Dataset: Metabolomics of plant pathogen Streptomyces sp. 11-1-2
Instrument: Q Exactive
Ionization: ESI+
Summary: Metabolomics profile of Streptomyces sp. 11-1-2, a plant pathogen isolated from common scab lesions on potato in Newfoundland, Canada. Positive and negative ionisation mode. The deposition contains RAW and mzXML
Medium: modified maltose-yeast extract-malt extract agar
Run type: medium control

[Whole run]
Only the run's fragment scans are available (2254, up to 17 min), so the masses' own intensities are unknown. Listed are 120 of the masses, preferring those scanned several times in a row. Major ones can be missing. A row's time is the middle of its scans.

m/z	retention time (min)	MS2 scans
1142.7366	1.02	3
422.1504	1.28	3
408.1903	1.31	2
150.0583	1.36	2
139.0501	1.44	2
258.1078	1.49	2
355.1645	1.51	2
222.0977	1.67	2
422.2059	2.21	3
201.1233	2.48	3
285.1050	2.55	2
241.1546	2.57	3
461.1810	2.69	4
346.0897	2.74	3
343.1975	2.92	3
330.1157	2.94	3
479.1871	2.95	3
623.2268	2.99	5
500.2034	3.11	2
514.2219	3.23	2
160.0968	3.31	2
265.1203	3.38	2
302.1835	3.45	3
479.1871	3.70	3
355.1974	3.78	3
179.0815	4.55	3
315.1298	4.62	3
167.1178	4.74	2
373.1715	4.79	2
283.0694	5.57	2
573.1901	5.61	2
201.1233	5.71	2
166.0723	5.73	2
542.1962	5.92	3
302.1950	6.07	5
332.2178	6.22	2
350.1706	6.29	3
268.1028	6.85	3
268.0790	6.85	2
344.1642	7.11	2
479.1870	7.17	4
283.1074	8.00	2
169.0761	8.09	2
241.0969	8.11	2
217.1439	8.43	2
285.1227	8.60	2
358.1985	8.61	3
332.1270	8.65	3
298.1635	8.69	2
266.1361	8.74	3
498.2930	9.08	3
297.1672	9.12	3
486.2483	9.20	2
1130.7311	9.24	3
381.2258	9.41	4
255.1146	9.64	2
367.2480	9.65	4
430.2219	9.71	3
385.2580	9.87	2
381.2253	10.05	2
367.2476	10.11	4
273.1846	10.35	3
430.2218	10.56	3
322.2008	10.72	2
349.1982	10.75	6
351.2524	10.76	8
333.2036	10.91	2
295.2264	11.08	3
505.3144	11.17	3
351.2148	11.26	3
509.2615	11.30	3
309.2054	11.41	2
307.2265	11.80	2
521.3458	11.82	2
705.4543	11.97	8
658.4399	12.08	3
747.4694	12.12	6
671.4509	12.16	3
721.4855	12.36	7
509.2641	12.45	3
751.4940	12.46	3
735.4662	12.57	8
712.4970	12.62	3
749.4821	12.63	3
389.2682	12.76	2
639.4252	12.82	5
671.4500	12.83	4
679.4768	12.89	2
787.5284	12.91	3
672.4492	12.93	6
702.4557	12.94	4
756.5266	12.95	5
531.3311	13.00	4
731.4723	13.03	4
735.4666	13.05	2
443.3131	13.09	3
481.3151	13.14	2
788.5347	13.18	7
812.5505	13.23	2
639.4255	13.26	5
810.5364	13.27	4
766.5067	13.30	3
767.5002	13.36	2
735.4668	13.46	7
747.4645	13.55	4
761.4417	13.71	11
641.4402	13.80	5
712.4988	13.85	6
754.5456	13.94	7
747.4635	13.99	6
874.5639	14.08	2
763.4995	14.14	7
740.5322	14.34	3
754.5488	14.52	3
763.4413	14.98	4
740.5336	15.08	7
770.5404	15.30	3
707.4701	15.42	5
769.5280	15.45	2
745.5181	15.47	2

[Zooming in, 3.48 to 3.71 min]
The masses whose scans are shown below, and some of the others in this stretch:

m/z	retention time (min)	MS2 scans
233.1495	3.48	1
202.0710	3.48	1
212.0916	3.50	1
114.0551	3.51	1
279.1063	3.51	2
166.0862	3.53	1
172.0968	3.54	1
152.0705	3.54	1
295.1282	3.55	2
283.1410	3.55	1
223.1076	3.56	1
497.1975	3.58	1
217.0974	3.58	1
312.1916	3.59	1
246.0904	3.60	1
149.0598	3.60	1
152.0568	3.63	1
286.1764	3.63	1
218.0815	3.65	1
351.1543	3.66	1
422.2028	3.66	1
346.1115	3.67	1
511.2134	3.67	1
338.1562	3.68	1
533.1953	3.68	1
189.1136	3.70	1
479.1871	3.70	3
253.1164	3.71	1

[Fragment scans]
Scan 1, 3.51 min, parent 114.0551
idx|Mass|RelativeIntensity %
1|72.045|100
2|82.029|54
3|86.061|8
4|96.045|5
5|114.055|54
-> The ion is C5H8NO2+. Possibly formed in the source.
Peak assignments:
72.045 C3H6NO+ (loss of C2H2O)
82.029 C4H4NO+ (loss of CH4O)
86.061 C4H8NO+ (loss of CO)
96.045 C5H6NO+ (loss of H2O)
114.055 C5H8NO2+ precursor

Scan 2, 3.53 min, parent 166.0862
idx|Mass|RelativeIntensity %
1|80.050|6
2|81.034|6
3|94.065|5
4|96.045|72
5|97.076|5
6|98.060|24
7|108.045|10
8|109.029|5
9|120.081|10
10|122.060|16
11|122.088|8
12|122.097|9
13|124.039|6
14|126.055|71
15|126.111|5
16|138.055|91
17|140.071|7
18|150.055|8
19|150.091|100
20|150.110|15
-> The ion is C9H12NO2+.
Peak assignments:
80.050 C5H6N+ (loss of C4H6O2)
81.034 C5H5O+ (loss of C4H7NO)
94.065 C6H8N+ (loss of C3H4O2)
96.045 C5H6NO+ (loss of C4H6O)
98.060 C5H8NO+ (loss of C4H4O)
108.045 C6H6NO+ (loss of C3H6O)
109.029 C6H5O2+ (loss of C3H7N)
120.081 C8H10N+ (loss of CH2O2)
122.060 C7H8NO+ (loss of C2H4O)
122.097 C8H12N+ (loss of CO2)
124.039 C6H6NO2+ (loss of C3H6)
126.055 C6H8NO2+ (loss of C3H4)
138.055 C7H8NO2+ (loss of C2H4)
140.071 C7H10NO2+ (loss of C2H2)
150.055 C8H8NO2+ (loss of CH4)

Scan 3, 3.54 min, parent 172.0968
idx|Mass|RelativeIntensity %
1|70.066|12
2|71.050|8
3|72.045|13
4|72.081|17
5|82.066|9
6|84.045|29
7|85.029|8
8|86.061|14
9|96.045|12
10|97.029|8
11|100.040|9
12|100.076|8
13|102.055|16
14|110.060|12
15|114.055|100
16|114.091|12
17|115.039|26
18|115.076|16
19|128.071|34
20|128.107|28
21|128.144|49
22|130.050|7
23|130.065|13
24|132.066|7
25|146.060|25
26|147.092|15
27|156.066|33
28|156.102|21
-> The ion is C8H14NO3+.
Peak assignments:
70.066 C4H8N+
71.050 C4H7O+
72.045 C3H6NO+
72.081 C4H10N+
82.066 C5H8N+ (loss of C3H6O3)
84.045 C4H6NO+ (loss of C4H8O2)
85.029 C4H5O2+ (loss of C4H9NO)
86.061 C4H8NO+ (loss of C4H6O2)
96.045 C5H6NO+ (loss of C3H8O2)
97.029 C5H5O2+ (loss of C3H9NO)
100.040 C4H6NO2+ (loss of C4H8O)
100.076 C5H10NO+ (loss of C3H4O2)
102.055 C4H8NO2+ (loss of C4H6O)
110.060 C6H8NO+ (loss of C2H6O2)
114.055 C5H8NO2+ (loss of C3H6O)
114.091 C6H12NO+ (loss of C2H2O2)
115.039 C5H7O3+ (loss of C3H7N)
115.076 C6H11O2+ (loss of C2H3NO)
128.071 C6H10NO2+ (loss of C2H4O)
128.107 C7H14NO+ (loss of CO2)
130.050 C5H8NO3+ (loss of C3H6)
132.066 C5H10NO3+ (loss of C3H4)
156.066 C7H10NO3+ (loss of CH4)

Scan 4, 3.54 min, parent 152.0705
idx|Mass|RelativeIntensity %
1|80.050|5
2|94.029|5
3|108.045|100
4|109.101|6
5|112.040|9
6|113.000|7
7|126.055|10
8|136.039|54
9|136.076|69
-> The ion is C8H10NO2+.
Peak assignments:
80.050 C5H6N+ (loss of C3H4O2)
94.029 C5H4NO+ (loss of C3H6O)
108.045 C6H6NO+ (loss of C2H4O)
112.040 C5H6NO2+ (loss of C3H4)
126.055 C6H8NO2+ (loss of C2H2)
136.039 C7H6NO2+ (loss of CH4)

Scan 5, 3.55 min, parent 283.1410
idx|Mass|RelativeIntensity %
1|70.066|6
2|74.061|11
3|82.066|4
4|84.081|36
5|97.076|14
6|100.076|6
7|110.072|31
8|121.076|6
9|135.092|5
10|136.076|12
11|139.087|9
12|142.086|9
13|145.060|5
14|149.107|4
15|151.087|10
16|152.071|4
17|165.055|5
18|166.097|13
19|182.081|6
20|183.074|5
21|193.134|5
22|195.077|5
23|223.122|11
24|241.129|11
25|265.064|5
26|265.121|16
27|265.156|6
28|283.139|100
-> Small ions: 166.097 C8H12N3O+, 152.071 C8H10NO2+, 151.087 C8H11N2O+, 149.107 C9H13N2+, 142.086 C7H12NO2+, 139.087 C7H11N2O+, 136.076 C8H10NO+, 135.092 C8H11N2+, 121.076 C7H9N2+, 110.072 C5H8N3+, 100.076 C5H10NO+, 97.076 C5H9N2+, 84.081 C5H10N+, 82.066 C5H8N+. Possible markers: 136.076 (tyrosine immonium), 110.072 (histidine immonium), 84.081 (lysine or pipecolate immonium). Formula: undetermined. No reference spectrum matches.

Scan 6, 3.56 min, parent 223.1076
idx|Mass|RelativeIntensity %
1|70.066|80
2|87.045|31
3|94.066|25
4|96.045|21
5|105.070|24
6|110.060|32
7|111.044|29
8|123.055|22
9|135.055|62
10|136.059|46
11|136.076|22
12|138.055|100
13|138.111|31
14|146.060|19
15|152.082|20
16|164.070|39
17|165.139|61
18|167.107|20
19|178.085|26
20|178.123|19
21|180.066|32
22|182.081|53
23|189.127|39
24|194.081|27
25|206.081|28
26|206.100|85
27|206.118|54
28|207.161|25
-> Ion formula probably C11H15N2O3+.
Peak assignments:
70.066 C4H8N+
87.045 C4H7O2+
94.066 C6H8N+
96.045 C5H6NO+
105.070 C8H9+
110.060 C6H8NO+
111.044 C6H7O2+
123.055 C6H7N2O+
135.055 C7H7N2O+ (loss of C4H8O2)
136.076 C8H10NO+ (loss of C3H5NO2)
138.055 C7H8NO2+ (loss of C4H7NO)
146.060 C9H8NO+ (loss of C2H7NO2)
164.070 C9H10NO2+ (loss of C2H5NO)
167.107 C10H15O2+ (loss of CN2O)
180.066 C9H10NO3+ (loss of C2H5N)
182.081 C9H12NO3+ (loss of C2H3N)
194.081 C10H12NO3+ (loss of CH3N)
206.081 C11H12NO3+ (loss of NH3)

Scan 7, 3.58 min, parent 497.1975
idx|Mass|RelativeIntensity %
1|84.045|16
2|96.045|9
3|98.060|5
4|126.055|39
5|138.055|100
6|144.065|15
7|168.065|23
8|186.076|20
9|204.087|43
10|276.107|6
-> Level 2: (NAG)(NAM)-None | C19H32N2O13 | [M+H]+ | C1(OC2OC(CO)C(O)C(O)C2NC(C)=O)C(CO)OC(O)C(NC(C)=O)C1OC(C)C(=O)O.
Peak assignments:
84.045 C4H6NO+
98.060 C5H8NO+
126.055 C6H8NO2+
138.055 C7H8NO2+
144.065 C6H10NO3+
168.065 C8H10NO3+
186.076 C8H12NO4+
204.087 C8H14NO5+ HexNAc oxonium
276.107 C11H18NO7+ (*C1C(CO)OC(O)C(NC(C)=O)C1OC(C)C(=O)O)

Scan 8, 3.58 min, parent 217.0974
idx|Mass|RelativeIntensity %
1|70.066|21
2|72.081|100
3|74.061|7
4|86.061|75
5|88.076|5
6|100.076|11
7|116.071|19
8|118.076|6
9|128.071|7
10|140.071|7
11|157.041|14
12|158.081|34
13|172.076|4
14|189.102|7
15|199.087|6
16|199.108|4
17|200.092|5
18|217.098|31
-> Formula: undetermined. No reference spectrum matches.

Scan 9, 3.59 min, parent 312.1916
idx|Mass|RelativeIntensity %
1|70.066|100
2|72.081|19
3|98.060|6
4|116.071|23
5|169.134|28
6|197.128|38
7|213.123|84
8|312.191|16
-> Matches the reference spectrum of Val-pro-pro. Formula C15H25N3O4, ion [M+H]+, structure CC(C)C(N)C(=O)N1CCCC1C(=O)N1CCCC1C(=O)O.
Peak assignments:
70.066 C4H8N+ pyrrolinium (proline/pyrrolidine immonium)
72.081 C4H10N+ valine immonium
116.071 C5H10NO2+ (*N1CCCC1C(=O)O)
169.134 C9H17N2O+ (*C1CCCN1C(=O)C(N)C(C)C)
197.128 C10H17N2O2+ (*C(=O)C1CCCN1C(=O)C(N)C(C)C)
213.123 C10H17N2O3+ (*N1CCCC1C(=O)N1CCCC1C(=O)O)
312.191 C15H26N3O4+ precursor

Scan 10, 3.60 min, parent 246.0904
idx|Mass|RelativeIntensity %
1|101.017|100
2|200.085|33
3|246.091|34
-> Ion C9H16N3O3S+, likely [M+H]+ of C9H15N3O3S; structure open.
Ranked candidates for C9H15N3O3S [M+H]+:
CC(C)C(NC(=O)C1CSC(N)=N1)C(=O)O (in silico) 0.21
something else 0.79
Peak assignments:
101.017 C3H5N2S+
200.085 C8H14N3OS+ (loss of CH2O2)
246.091 C9H16N3O3S+ precursor

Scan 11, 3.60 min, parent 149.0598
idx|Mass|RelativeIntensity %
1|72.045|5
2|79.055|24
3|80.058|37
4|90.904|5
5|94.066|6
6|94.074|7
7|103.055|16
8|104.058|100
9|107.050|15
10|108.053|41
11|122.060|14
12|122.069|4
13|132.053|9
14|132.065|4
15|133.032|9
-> Ion C9H9O2+, likely [M+H]+ of C9H8O2; structure open. Some main peaks are unassigned, so the spectrum may be mixed.

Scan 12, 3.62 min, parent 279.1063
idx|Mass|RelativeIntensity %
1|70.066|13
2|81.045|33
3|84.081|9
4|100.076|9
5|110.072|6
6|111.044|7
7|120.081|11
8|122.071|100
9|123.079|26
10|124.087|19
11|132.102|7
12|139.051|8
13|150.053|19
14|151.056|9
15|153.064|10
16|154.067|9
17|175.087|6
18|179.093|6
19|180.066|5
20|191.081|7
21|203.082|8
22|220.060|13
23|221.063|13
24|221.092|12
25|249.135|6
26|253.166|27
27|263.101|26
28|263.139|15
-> Small ions: 139.051 C6H7N2O2+, 132.102 C6H14NO2+, 124.087 C6H10N3+, 122.071 C6H8N3+, 111.044 C6H7O2+, 110.072 C5H8N3+, 100.076 C5H10NO+, 84.081 C5H10N+. Formula: undetermined. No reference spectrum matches.

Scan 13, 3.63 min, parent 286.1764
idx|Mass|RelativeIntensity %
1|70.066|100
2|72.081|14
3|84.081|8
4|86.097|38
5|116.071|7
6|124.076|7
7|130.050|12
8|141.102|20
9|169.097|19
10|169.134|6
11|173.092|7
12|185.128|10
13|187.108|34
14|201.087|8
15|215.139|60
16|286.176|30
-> Ion C13H24N3O4+, likely [M+H]+ of C13H23N3O4; structure open.
Peak assignments:
70.066 C4H8N+
72.081 C4H10N+
84.081 C5H10N+
86.097 C5H12N+
116.071 C5H10NO2+
124.076 C7H10NO+
130.050 C5H8NO3+
141.102 C7H13N2O+
169.097 C8H13N2O2+
169.134 C9H17N2O+
173.092 C7H13N2O3+
185.128 C9H17N2O2+
187.108 C8H15N2O3+ (loss of C5H9NO)
201.087 C8H13N2O4+ (loss of C5H11N)
215.139 C10H19N2O3+ (loss of C3H5NO)
286.176 C13H24N3O4+ precursor

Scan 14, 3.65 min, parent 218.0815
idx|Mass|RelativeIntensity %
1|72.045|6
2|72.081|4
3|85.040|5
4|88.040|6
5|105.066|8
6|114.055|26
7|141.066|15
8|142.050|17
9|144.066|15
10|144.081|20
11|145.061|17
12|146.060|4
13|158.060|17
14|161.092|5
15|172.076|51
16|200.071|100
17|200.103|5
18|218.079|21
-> Ion C12H12NO3+, likely [M+H]+ of C12H11NO3; structure open.
Peak assignments:
72.045 C3H6NO+
88.040 C3H6NO2+
114.055 C5H8NO2+
142.050 C6H8NO3+ (loss of C6H4)
144.081 C10H10N+ (loss of C2H2O3)
146.060 C9H8NO+ (loss of C3H4O2)
158.060 C10H8NO+ (loss of C2H4O2)
172.076 C11H10NO+ (loss of CH2O2)
200.071 C12H10NO2+ (loss of H2O)
218.079 C12H12NO3+ precursor

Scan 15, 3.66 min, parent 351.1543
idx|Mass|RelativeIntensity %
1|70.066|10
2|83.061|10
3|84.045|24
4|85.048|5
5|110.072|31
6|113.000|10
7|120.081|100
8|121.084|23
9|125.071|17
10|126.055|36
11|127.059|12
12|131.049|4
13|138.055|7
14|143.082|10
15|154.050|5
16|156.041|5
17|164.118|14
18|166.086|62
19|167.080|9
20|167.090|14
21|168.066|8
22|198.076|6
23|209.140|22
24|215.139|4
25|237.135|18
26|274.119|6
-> Small ions: 168.066 C8H10NO3+, 164.118 C9H14N3+, 154.050 C7H8NO3+, 143.082 C6H11N2O2+, 138.055 C7H8NO2+, 126.055 C6H8NO2+, 125.071 C6H9N2O+, 120.081 C8H10N+, 110.072 C5H8N3+, 84.045 C4H6NO+, 83.061 C4H7N2+. Possible markers: 120.081 (phenylalanine immonium), 110.072 (histidine immonium), 84.045 (glutamate or glutamine fragment). Formula: undetermined. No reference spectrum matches.

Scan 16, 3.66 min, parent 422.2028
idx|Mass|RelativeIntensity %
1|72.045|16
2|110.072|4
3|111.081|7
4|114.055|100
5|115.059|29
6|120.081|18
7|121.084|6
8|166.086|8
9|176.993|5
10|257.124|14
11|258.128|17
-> Small ions: 120.081 C8H10N+, 114.055 C5H8NO2+, 111.081 C7H11O+. Possible markers: 120.081 (phenylalanine immonium). Formula: undetermined. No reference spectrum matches.

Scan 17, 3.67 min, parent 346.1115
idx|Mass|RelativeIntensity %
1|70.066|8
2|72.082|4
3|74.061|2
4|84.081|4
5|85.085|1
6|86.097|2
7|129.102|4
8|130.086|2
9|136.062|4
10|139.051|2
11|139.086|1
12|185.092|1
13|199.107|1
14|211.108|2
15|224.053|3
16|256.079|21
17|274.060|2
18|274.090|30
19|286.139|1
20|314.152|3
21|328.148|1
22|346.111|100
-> Small ions: 139.051 C6H7N2O2+, 136.062 C5H6N5+, 130.086 C6H12NO2+, 129.102 C6H13N2O+, 86.097 C5H12N+, 84.081 C5H10N+. Formula: undetermined. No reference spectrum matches.

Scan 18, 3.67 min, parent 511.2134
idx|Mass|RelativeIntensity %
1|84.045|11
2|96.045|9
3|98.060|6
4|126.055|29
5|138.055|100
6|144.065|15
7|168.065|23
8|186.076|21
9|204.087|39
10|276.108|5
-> The ion is C20H35N2O13+.
Peak assignments:
84.045 C4H6NO+
96.045 C5H6NO+
98.060 C5H8NO+
126.055 C6H8NO2+
138.055 C7H8NO2+
144.065 C6H10NO3+
168.065 C8H10NO3+
186.076 C8H12NO4+
204.087 C8H14NO5+
276.108 C11H18NO7+

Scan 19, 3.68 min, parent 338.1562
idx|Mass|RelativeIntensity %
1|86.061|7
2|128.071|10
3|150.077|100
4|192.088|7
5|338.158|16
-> Ion C13H20N7O4+, likely [M+H]+ of C13H19N7O4; structure open.
Peak assignments:
86.061 C4H8NO+
128.071 C6H10NO2+
150.077 C6H8N5+
192.088 C8H10N5O+
338.158 C13H20N7O4+ precursor

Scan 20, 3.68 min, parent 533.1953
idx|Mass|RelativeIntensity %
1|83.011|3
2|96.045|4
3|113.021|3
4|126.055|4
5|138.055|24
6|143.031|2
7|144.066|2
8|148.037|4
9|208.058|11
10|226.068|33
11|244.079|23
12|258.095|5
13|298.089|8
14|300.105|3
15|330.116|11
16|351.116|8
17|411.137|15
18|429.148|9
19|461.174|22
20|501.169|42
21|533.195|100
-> Ion C20H34N2NaO13+, likely [M+Na]+ of C20H34N2O13; structure open.
Ranked candidates for C20H34N2O13 [M+Na]+:
COC1OC(CO)C(OC2OC(CO)C(O)C(O)C2NC(C)=O)C(OC(C)C(=O)O)C1NC(C)=O (in silico) 0.18
something else 0.82
Peak assignments:
83.011 C2H4NaO2+
96.045 C5H6NO+
113.021 C3H6NaO3+
126.055 C6H8NO2+
138.055 C7H8NO2+
143.031 C4H8NaO4+
144.066 C6H10NO3+
148.037 C6H7NNaO2+
208.058 C8H11NNaO4+
226.068 C8H13NNaO5+
244.079 C8H15NNaO6+
258.095 C9H17NNaO6+
298.089 C11H17NNaO7+
300.105 C11H19NNaO7+
330.116 C12H21NNaO8+
351.116 C14H20N2NaO7+
411.137 C16H24N2NaO9+
429.148 C16H26N2NaO10+
461.174 C17H30N2NaO11+ (loss of C3H4O2)
501.169 C19H30N2NaO12+ (loss of CH4O)
533.195 C20H34N2NaO13+ precursor

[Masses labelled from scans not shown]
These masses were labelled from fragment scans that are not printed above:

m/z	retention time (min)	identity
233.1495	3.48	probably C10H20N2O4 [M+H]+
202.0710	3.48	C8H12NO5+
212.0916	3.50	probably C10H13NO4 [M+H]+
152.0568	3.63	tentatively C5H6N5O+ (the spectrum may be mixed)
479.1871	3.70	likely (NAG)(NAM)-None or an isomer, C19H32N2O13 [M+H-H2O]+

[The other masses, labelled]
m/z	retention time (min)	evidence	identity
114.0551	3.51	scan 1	C5H8NO2+
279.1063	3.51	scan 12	unknown
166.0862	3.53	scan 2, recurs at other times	C9H12NO2+ (perhaps background, or a peak's tail)
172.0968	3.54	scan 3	C8H14NO3+
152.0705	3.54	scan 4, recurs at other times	C8H10NO2+ (perhaps background, or a peak's tail)
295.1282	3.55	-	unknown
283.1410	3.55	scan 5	unknown
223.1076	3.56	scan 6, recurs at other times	tentatively C11H15N2O3+ (perhaps background, or a peak's tail)
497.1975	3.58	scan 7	putatively (NAG)(NAM)-None, C19H32N2O13 [M+H]+
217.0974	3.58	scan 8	unknown
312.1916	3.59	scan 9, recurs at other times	putatively Val-pro-pro, C15H25N3O4 [M+H]+ (perhaps background, or a peak's tail)
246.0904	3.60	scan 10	probably C9H15N3O3S [M+H]+
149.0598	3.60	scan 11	probably C9H8O2 [M+H]+ (the spectrum may be mixed)
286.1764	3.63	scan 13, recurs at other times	probably C13H23N3O4 [M+H]+ (perhaps background, or a peak's tail)
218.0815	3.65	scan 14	probably C12H11NO3 [M+H]+
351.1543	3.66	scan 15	unknown
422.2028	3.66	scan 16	unknown
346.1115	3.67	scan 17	unknown
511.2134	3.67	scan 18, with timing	probably [M+H]+ of the molecule that gives 533.1953 (C20H34N2O13)
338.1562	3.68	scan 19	probably C13H19N7O4 [M+H]+
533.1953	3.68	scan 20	probably C20H34N2O13 [M+Na]+
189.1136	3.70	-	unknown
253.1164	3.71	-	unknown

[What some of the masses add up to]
- At 3.68 min, 2 masses probably come from one molecule, C20H34N2O13: 533.1953 [M+Na]+ and 511.2134 [M+H]+.